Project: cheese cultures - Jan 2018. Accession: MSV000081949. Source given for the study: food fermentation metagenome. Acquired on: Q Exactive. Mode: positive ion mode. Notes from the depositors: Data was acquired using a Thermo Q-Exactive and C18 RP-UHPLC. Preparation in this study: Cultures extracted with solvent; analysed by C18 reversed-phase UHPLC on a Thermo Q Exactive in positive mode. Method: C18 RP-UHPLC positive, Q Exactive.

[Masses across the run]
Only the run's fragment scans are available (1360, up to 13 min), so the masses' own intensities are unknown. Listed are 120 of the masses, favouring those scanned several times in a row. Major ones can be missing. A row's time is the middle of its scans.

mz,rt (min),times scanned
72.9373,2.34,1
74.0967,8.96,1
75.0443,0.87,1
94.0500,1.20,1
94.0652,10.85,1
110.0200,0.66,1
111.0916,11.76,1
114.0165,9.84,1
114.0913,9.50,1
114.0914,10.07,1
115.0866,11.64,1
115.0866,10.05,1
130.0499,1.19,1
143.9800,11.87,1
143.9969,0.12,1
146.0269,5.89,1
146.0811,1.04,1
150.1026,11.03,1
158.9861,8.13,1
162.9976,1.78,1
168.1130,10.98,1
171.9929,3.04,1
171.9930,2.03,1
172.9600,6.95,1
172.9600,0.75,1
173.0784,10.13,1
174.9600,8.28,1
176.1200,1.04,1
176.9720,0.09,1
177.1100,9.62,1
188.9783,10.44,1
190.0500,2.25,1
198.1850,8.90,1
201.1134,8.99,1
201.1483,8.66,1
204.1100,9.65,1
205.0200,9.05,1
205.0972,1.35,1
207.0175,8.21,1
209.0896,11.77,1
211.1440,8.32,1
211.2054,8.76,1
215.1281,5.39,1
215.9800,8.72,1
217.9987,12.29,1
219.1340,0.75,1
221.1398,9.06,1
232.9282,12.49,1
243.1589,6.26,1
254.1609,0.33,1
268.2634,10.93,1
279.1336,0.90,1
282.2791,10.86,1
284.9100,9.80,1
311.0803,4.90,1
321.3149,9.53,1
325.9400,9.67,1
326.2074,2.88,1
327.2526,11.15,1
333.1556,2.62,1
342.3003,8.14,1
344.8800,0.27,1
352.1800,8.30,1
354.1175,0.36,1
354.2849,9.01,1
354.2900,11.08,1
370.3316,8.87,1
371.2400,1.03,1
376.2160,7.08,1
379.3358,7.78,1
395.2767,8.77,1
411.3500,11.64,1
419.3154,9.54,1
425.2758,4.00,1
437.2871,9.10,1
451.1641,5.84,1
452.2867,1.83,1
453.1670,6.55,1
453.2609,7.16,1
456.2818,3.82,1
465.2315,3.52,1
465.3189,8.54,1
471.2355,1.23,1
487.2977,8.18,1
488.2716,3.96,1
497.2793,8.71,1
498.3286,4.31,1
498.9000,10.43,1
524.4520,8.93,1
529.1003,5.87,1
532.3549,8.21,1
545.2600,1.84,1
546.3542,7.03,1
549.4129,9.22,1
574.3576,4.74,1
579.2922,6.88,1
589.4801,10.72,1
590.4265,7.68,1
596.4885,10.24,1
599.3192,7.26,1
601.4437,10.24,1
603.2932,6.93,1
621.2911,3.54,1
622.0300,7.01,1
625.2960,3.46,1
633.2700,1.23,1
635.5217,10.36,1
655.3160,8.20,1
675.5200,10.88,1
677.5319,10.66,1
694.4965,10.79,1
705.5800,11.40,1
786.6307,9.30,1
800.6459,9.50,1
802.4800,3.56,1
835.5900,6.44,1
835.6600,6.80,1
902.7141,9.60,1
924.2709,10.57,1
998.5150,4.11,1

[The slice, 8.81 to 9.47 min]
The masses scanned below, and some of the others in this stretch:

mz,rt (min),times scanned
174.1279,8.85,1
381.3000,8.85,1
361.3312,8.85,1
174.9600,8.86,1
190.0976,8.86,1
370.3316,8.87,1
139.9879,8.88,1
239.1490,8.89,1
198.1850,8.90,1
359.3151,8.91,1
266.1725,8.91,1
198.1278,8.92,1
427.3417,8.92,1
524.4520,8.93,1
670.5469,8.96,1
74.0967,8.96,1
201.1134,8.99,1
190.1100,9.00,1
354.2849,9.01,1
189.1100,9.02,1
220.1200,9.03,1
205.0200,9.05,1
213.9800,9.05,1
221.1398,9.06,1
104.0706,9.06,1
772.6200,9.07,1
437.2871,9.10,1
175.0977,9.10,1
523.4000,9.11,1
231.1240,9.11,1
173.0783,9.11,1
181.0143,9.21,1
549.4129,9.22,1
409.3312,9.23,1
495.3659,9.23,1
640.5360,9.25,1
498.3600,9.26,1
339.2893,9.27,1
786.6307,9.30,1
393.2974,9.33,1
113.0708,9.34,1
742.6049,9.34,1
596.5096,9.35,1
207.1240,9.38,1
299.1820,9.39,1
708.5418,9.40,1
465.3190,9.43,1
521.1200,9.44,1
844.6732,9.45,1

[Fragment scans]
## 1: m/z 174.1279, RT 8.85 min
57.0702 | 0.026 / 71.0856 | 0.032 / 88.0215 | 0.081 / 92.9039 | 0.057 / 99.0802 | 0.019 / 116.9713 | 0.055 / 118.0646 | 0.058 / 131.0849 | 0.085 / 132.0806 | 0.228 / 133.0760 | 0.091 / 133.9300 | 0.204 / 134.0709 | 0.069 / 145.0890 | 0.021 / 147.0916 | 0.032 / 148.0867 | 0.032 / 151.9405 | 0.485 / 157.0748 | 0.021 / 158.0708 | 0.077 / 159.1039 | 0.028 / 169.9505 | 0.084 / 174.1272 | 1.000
Ion formula C12H16N+; adduct and structure open.

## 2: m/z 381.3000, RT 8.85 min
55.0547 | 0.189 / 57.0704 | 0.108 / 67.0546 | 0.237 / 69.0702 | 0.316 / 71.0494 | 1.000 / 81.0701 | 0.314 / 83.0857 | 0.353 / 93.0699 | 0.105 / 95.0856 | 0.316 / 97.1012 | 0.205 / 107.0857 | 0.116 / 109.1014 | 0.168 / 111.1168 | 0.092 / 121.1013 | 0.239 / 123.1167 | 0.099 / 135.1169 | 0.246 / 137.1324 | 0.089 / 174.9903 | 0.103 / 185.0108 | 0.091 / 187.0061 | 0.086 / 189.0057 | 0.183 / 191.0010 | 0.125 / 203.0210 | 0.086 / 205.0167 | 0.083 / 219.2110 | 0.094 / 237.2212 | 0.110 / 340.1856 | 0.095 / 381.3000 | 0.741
Tentative composition C23H41O4+.
Peak assignments:
- 55.0547 C4H7+
- 57.0704 C4H9+
- 67.0546 C5H7+
- 69.0702 C5H9+
- 71.0494 C4H7O+
- 81.0701 C6H9+
- 83.0857 C6H11+
- 93.0699 C7H9+
- 95.0856 C7H11+
- 97.1012 C7H13+
- 107.0857 C8H11+
- 109.1014 C8H13+
- 111.1168 C8H15+
- 121.1013 C9H13+
- 123.1167 C9H15+
- 135.1169 C10H15+
- 137.1324 C10H17+
- 219.2110 C16H27+
- 237.2212 C16H29O+
- 381.3000 C23H41O4+ (precursor)

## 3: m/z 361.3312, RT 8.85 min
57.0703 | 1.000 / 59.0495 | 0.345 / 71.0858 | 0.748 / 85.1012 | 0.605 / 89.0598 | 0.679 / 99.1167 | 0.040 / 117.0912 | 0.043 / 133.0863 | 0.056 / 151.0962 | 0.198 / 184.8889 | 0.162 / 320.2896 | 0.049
Tentatively 2-[2-(2-pentadecoxyethoxy)ethoxy]ethanol, CCCCCCCCCCCCCCCOCCOCCOCCO or a related isomer (C21H44O4, [M+H]+). (p = 0.63).
Peak assignments:
- 57.0703 C4H9+
- 59.0495 C3H7O+
- 71.0858 C5H11+
- 85.1012 C6H13+
- 99.1167 C7H15+
- 117.0912 C6H13O2+
- 151.0962 C6H15O4+

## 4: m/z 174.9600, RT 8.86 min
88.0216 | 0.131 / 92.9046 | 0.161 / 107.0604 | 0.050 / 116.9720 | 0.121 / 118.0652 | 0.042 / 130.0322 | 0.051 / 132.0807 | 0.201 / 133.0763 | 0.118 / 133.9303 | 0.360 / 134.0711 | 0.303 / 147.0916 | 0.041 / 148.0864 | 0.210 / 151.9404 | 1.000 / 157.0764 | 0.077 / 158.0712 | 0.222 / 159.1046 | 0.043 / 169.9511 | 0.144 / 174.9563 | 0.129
Formula: undetermined. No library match.

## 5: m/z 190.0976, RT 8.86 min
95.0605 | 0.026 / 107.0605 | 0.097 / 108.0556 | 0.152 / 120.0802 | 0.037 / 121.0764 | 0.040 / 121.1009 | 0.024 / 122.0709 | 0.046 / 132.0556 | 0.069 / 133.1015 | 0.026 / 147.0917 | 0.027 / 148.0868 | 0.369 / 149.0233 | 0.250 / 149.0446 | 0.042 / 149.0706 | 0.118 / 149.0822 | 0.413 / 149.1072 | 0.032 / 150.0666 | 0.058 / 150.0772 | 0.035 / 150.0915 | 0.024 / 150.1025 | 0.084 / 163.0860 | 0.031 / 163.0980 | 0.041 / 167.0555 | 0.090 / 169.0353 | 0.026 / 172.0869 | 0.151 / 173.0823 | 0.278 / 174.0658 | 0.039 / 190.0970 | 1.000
Ion C10H12N3O+, likely [M+H]+ of C10H11N3O; structure open. (p = 0.74).
Ranked candidates for C10H11N3O [M+H]+:
- 0.10 Cc1cc(C)n2c(=O)cc(C)nc2n1 (in silico)
- 0.90 not listed
Peak assignments:
- 95.0605 C5H7N2+ (C5H5NO lost)
- 107.0605 C6H7N2+ (C4H5NO lost)
- 108.0556 C5H6N3+ (C5H6O lost)
- 120.0802 C8H10N+ (C2H2N2O lost)
- 121.0764 C7H9N2+ (C3H3NO lost)
- 122.0709 C6H8N3+ (C4H4O lost)
- 132.0556 C7H6N3+ (C3H6O lost)
- 147.0917 C9H11N2+ (HNCO lost)
- 148.0868 C8H10N3+ (C2H2O lost)
- 149.0706 C8H9N2O+ (C2H3N lost)
- 150.0666 C7H8N3O+ (C3H4 lost)
- 150.0915 C9H12NO+ (CN2 lost)
- 163.0860 C9H11N2O+ (HCN lost)
- 172.0869 C10H10N3+ (H2O lost)
- 174.0658 C9H8N3O+ (CH4 lost)
- 190.0970 C10H12N3O+ (precursor)

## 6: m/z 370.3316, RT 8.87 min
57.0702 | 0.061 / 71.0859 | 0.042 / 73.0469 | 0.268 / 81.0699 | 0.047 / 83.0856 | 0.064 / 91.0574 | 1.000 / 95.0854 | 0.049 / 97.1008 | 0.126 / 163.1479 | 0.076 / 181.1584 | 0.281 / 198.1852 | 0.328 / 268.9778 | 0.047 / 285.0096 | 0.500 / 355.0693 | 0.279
Tentative composition C22H44NO3+. Some main peaks are unassigned, so the spectrum may be mixed.

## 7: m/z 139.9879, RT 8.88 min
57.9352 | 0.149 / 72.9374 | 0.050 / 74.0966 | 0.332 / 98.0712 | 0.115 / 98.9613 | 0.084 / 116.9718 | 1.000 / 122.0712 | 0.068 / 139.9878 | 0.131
Probably not a sample metabolite as such: nickel adduct ion, NiC4H6N2+. (p = 0.60)

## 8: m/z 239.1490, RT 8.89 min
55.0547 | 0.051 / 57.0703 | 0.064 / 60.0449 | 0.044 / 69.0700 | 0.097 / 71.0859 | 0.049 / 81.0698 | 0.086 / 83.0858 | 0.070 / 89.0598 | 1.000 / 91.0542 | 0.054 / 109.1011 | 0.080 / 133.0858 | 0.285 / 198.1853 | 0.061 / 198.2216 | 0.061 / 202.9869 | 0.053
Tentatively pentaethylene glycol, OCCOCCOCCOCCOCCO (C10H22O6, [M+H]+). (p = 0.64). Class: Organooxygen compounds.
Ranked candidates for C10H22O6 [M+H]+:
- 0.64 pentaethylene glycol, OCCOCCOCCOCCOCCO
- 0.36 not listed
Peak assignments:
- 55.0547 C4H7+
- 57.0703 C4H9+
- 69.0700 C5H9+
- 71.0859 C5H11+
- 81.0698 C6H9+
- 83.0858 C6H11+
- 89.0598 C4H9O2+
- 91.0542 C7H7+
- 109.1011 C8H13+
- 133.0858 C6H13O3+

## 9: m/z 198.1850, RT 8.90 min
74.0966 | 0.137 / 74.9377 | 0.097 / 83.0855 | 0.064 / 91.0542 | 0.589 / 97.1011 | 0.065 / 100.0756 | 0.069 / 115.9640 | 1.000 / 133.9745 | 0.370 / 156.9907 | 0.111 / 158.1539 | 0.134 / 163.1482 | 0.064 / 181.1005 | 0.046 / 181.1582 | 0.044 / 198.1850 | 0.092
Tentative composition C12H24NO+. Some main peaks are unassigned, so the spectrum may be mixed.

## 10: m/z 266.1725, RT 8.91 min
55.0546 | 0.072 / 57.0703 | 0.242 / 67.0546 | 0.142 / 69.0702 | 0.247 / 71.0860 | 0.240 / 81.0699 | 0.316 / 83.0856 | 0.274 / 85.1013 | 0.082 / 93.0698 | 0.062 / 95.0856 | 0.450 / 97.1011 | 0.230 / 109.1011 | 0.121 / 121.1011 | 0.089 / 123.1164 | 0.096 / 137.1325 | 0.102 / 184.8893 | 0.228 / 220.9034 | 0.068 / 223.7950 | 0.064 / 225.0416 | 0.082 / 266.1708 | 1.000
Small ions: 137.1325 C10H17+, 123.1164 C9H15+, 109.1011 C8H13+, 97.1011 C7H13+, 95.0856 C7H11+, 85.1013 C6H13+, 83.0856 C6H11+, 81.0699 C6H9+, 71.0860 C5H11+, 69.0702 C5H9+, 67.0546 C5H7+, 57.0703 C4H9+, 55.0546 C4H7+. Formula: undetermined. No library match.

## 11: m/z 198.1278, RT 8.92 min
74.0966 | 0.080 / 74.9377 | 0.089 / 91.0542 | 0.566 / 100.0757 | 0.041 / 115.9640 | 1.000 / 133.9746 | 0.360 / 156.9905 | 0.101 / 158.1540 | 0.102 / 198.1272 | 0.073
Ion formula C14H16N+; adduct and structure open. Some main peaks are unassigned, so the spectrum may be mixed.

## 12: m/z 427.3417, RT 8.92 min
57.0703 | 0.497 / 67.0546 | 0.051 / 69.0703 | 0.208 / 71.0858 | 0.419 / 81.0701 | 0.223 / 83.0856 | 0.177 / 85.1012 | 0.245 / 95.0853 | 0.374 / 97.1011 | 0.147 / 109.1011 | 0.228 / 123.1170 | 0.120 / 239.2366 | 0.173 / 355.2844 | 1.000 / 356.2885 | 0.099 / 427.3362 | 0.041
Tentative composition C25H47O5+.
Peak assignments:
- 57.0703 C4H9+
- 67.0546 C5H7+
- 69.0703 C5H9+
- 71.0858 C5H11+
- 81.0701 C6H9+
- 83.0856 C6H11+
- 85.1012 C6H13+
- 95.0853 C7H11+
- 97.1011 C7H13+
- 109.1011 C8H13+
- 123.1170 C9H15+
- 239.2366 C16H31O+
- 355.2844 C21H39O4+ (C4H8O lost)

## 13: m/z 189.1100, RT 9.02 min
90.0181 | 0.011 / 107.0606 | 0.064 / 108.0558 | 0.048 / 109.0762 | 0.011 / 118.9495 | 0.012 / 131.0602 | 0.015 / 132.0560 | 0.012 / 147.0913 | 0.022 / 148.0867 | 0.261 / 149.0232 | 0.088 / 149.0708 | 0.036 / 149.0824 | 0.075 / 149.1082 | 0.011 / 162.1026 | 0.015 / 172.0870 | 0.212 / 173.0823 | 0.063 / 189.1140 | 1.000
Small ions: 108.0558 C5H6N3+, 107.0606 C6H7N2+. Formula: undetermined. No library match.

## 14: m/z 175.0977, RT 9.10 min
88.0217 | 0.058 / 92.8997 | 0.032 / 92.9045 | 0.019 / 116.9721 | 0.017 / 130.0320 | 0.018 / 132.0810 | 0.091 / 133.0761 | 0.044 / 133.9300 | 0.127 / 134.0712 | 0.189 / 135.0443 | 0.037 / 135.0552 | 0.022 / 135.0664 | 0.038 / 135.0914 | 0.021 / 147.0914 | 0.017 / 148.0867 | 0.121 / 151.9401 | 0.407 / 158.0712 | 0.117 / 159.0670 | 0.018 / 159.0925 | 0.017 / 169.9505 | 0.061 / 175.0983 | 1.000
Tentative composition C9H11N4+. This spectrum alone may not be enough to confirm it.

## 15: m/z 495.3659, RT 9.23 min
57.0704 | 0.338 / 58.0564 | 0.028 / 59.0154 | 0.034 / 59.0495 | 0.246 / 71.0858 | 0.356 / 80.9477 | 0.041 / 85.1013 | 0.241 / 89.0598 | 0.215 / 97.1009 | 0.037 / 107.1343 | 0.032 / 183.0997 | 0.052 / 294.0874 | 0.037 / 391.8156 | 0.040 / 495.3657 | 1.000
Small ions: 97.1009 C7H13+, 89.0598 C4H9O2+, 85.1013 C6H13+, 71.0858 C5H11+, 59.0495 C3H7O+, 57.0704 C4H9+. Tentative formulas, best first: C29H51O6+, score 0.36; C27H52NaO6+, score 0.26. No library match.

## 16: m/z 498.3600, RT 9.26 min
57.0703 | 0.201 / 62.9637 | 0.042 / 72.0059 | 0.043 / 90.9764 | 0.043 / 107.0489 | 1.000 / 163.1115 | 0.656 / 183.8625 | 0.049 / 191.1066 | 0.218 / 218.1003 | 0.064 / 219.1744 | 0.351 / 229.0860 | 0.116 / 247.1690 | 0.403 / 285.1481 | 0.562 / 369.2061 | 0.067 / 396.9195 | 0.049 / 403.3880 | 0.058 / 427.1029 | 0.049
Ion C31H48NO4+, likely [M+NH4]+ of C31H44O4; structure open. (p = 0.87).
Peak assignments:
- 57.0703 C4H9+
- 107.0489 C7H7O+
- 163.1115 C11H15O+
- 191.1066 C12H15O2+
- 219.1744 C15H23O+
- 229.0860 C14H13O3+
- 247.1690 C16H23O2+
- 285.1481 C18H21O3+
- 369.2061 C23H29O4+

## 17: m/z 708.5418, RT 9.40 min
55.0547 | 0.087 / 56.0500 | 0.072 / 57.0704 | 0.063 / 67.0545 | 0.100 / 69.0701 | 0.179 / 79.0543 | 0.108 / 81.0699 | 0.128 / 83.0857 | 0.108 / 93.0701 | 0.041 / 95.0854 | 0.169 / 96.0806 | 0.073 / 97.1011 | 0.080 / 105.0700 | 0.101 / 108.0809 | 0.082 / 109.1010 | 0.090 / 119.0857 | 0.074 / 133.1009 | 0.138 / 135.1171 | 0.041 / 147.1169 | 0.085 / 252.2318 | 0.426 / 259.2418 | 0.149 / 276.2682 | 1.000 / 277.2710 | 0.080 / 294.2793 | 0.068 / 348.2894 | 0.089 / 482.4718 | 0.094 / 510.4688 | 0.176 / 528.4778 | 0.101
Ion C41H74NO8+, likely [M+H]+ of C41H73NO8; structure open. (p = 0.75).
Peak assignments:
- 55.0547 C4H7+
- 56.0500 C3H6N+
- 57.0704 C4H9+
- 67.0545 C5H7+
- 69.0701 C5H9+
- 79.0543 C6H7+
- 81.0699 C6H9+
- 83.0857 C6H11+
- 93.0701 C7H9+
- 95.0854 C7H11+
- 96.0806 C6H10N+
- 97.1011 C7H13+
- 105.0700 C8H9+
- 108.0809 C7H10N+
- 109.1010 C8H13+
- 119.0857 C9H11+
- 133.1009 C10H13+
- 135.1171 C10H15+
- 147.1169 C11H15+
- 252.2318 C16H30NO+
- 259.2418 C19H31+
- 276.2682 C19H34N+
- 294.2793 C19H36NO+
- 348.2894 C22H38NO2+
- 482.4718 C34H60N+
- 510.4688 C35H60NO+
- 528.4778 C35H62NO2+

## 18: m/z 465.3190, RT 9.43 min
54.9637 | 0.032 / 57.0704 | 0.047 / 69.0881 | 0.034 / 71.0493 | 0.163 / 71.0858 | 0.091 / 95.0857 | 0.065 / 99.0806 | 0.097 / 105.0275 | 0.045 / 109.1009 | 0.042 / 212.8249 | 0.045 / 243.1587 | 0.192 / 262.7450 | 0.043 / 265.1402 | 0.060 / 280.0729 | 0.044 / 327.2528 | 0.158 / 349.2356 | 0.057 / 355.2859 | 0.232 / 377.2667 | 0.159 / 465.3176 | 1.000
Tentative composition C25H46NaO6+. (p = 0.55).
Peak assignments:
- 57.0704 C4H9+
- 71.0493 C4H7O+
- 71.0858 C5H11+
- 95.0857 C7H11+
- 99.0806 C6H11O+
- 109.1009 C8H13+
- 243.1587 C13H23O4+
- 265.1402 C13H22NaO4+
- 327.2528 C19H35O4+
- 349.2356 C19H34NaO4+
- 377.2667 C21H38NaO4+ (C4H8O2 lost)
- 465.3176 C25H46NaO6+ (precursor)

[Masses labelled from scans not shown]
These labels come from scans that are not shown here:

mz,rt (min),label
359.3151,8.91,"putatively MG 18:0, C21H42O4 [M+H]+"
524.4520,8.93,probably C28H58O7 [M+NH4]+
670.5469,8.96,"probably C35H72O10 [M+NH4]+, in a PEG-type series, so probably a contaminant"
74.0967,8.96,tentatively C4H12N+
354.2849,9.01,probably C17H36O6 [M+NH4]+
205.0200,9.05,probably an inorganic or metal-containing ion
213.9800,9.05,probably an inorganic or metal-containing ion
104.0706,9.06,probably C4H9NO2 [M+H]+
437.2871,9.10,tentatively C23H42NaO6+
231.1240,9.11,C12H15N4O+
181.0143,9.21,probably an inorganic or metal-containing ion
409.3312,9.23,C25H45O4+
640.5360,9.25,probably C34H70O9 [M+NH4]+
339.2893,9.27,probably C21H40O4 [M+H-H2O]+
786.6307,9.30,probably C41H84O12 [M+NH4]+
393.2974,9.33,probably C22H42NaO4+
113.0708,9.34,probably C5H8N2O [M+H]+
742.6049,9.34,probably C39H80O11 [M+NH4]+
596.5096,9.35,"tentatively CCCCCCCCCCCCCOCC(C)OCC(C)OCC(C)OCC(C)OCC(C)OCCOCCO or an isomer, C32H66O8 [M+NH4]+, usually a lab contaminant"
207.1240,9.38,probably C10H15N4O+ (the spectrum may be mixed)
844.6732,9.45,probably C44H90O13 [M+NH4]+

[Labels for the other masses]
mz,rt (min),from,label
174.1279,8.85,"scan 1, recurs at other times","probably C12H16N+ (perhaps background, or a peak's tail)"
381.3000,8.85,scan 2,tentatively C23H41O4+
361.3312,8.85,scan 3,"tentatively 2-[2-(2-pentadecoxyethoxy)ethoxy]ethanol or an isomer, C21H44O4 [M+H]+, usually a lab contaminant"
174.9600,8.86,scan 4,no label
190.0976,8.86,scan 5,probably C10H11N3O [M+H]+
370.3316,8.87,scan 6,tentatively C22H44NO3+ (the spectrum may be mixed)
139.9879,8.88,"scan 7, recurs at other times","probably a nickel adduct ion (perhaps background, or a peak's tail)"
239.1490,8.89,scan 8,"tentatively pentaethylene glycol, C10H22O6 [M+H]+, usually a lab contaminant"
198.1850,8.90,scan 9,tentatively C12H24NO+ (the spectrum may be mixed)
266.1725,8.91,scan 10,no label
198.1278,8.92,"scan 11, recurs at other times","probably C14H16N+ (the spectrum may be mixed) (perhaps background, or a peak's tail)"
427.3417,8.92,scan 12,tentatively C25H47O5+
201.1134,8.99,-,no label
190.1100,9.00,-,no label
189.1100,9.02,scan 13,no label
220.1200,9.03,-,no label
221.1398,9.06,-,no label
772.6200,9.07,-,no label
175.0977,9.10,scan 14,tentatively C9H11N4+
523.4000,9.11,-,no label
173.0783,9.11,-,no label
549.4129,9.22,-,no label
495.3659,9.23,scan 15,no label
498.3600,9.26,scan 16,probably C31H44O4 [M+NH4]+
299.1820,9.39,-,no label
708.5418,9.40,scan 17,probably C41H73NO8 [M+H]+
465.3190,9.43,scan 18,tentatively C25H46NaO6+
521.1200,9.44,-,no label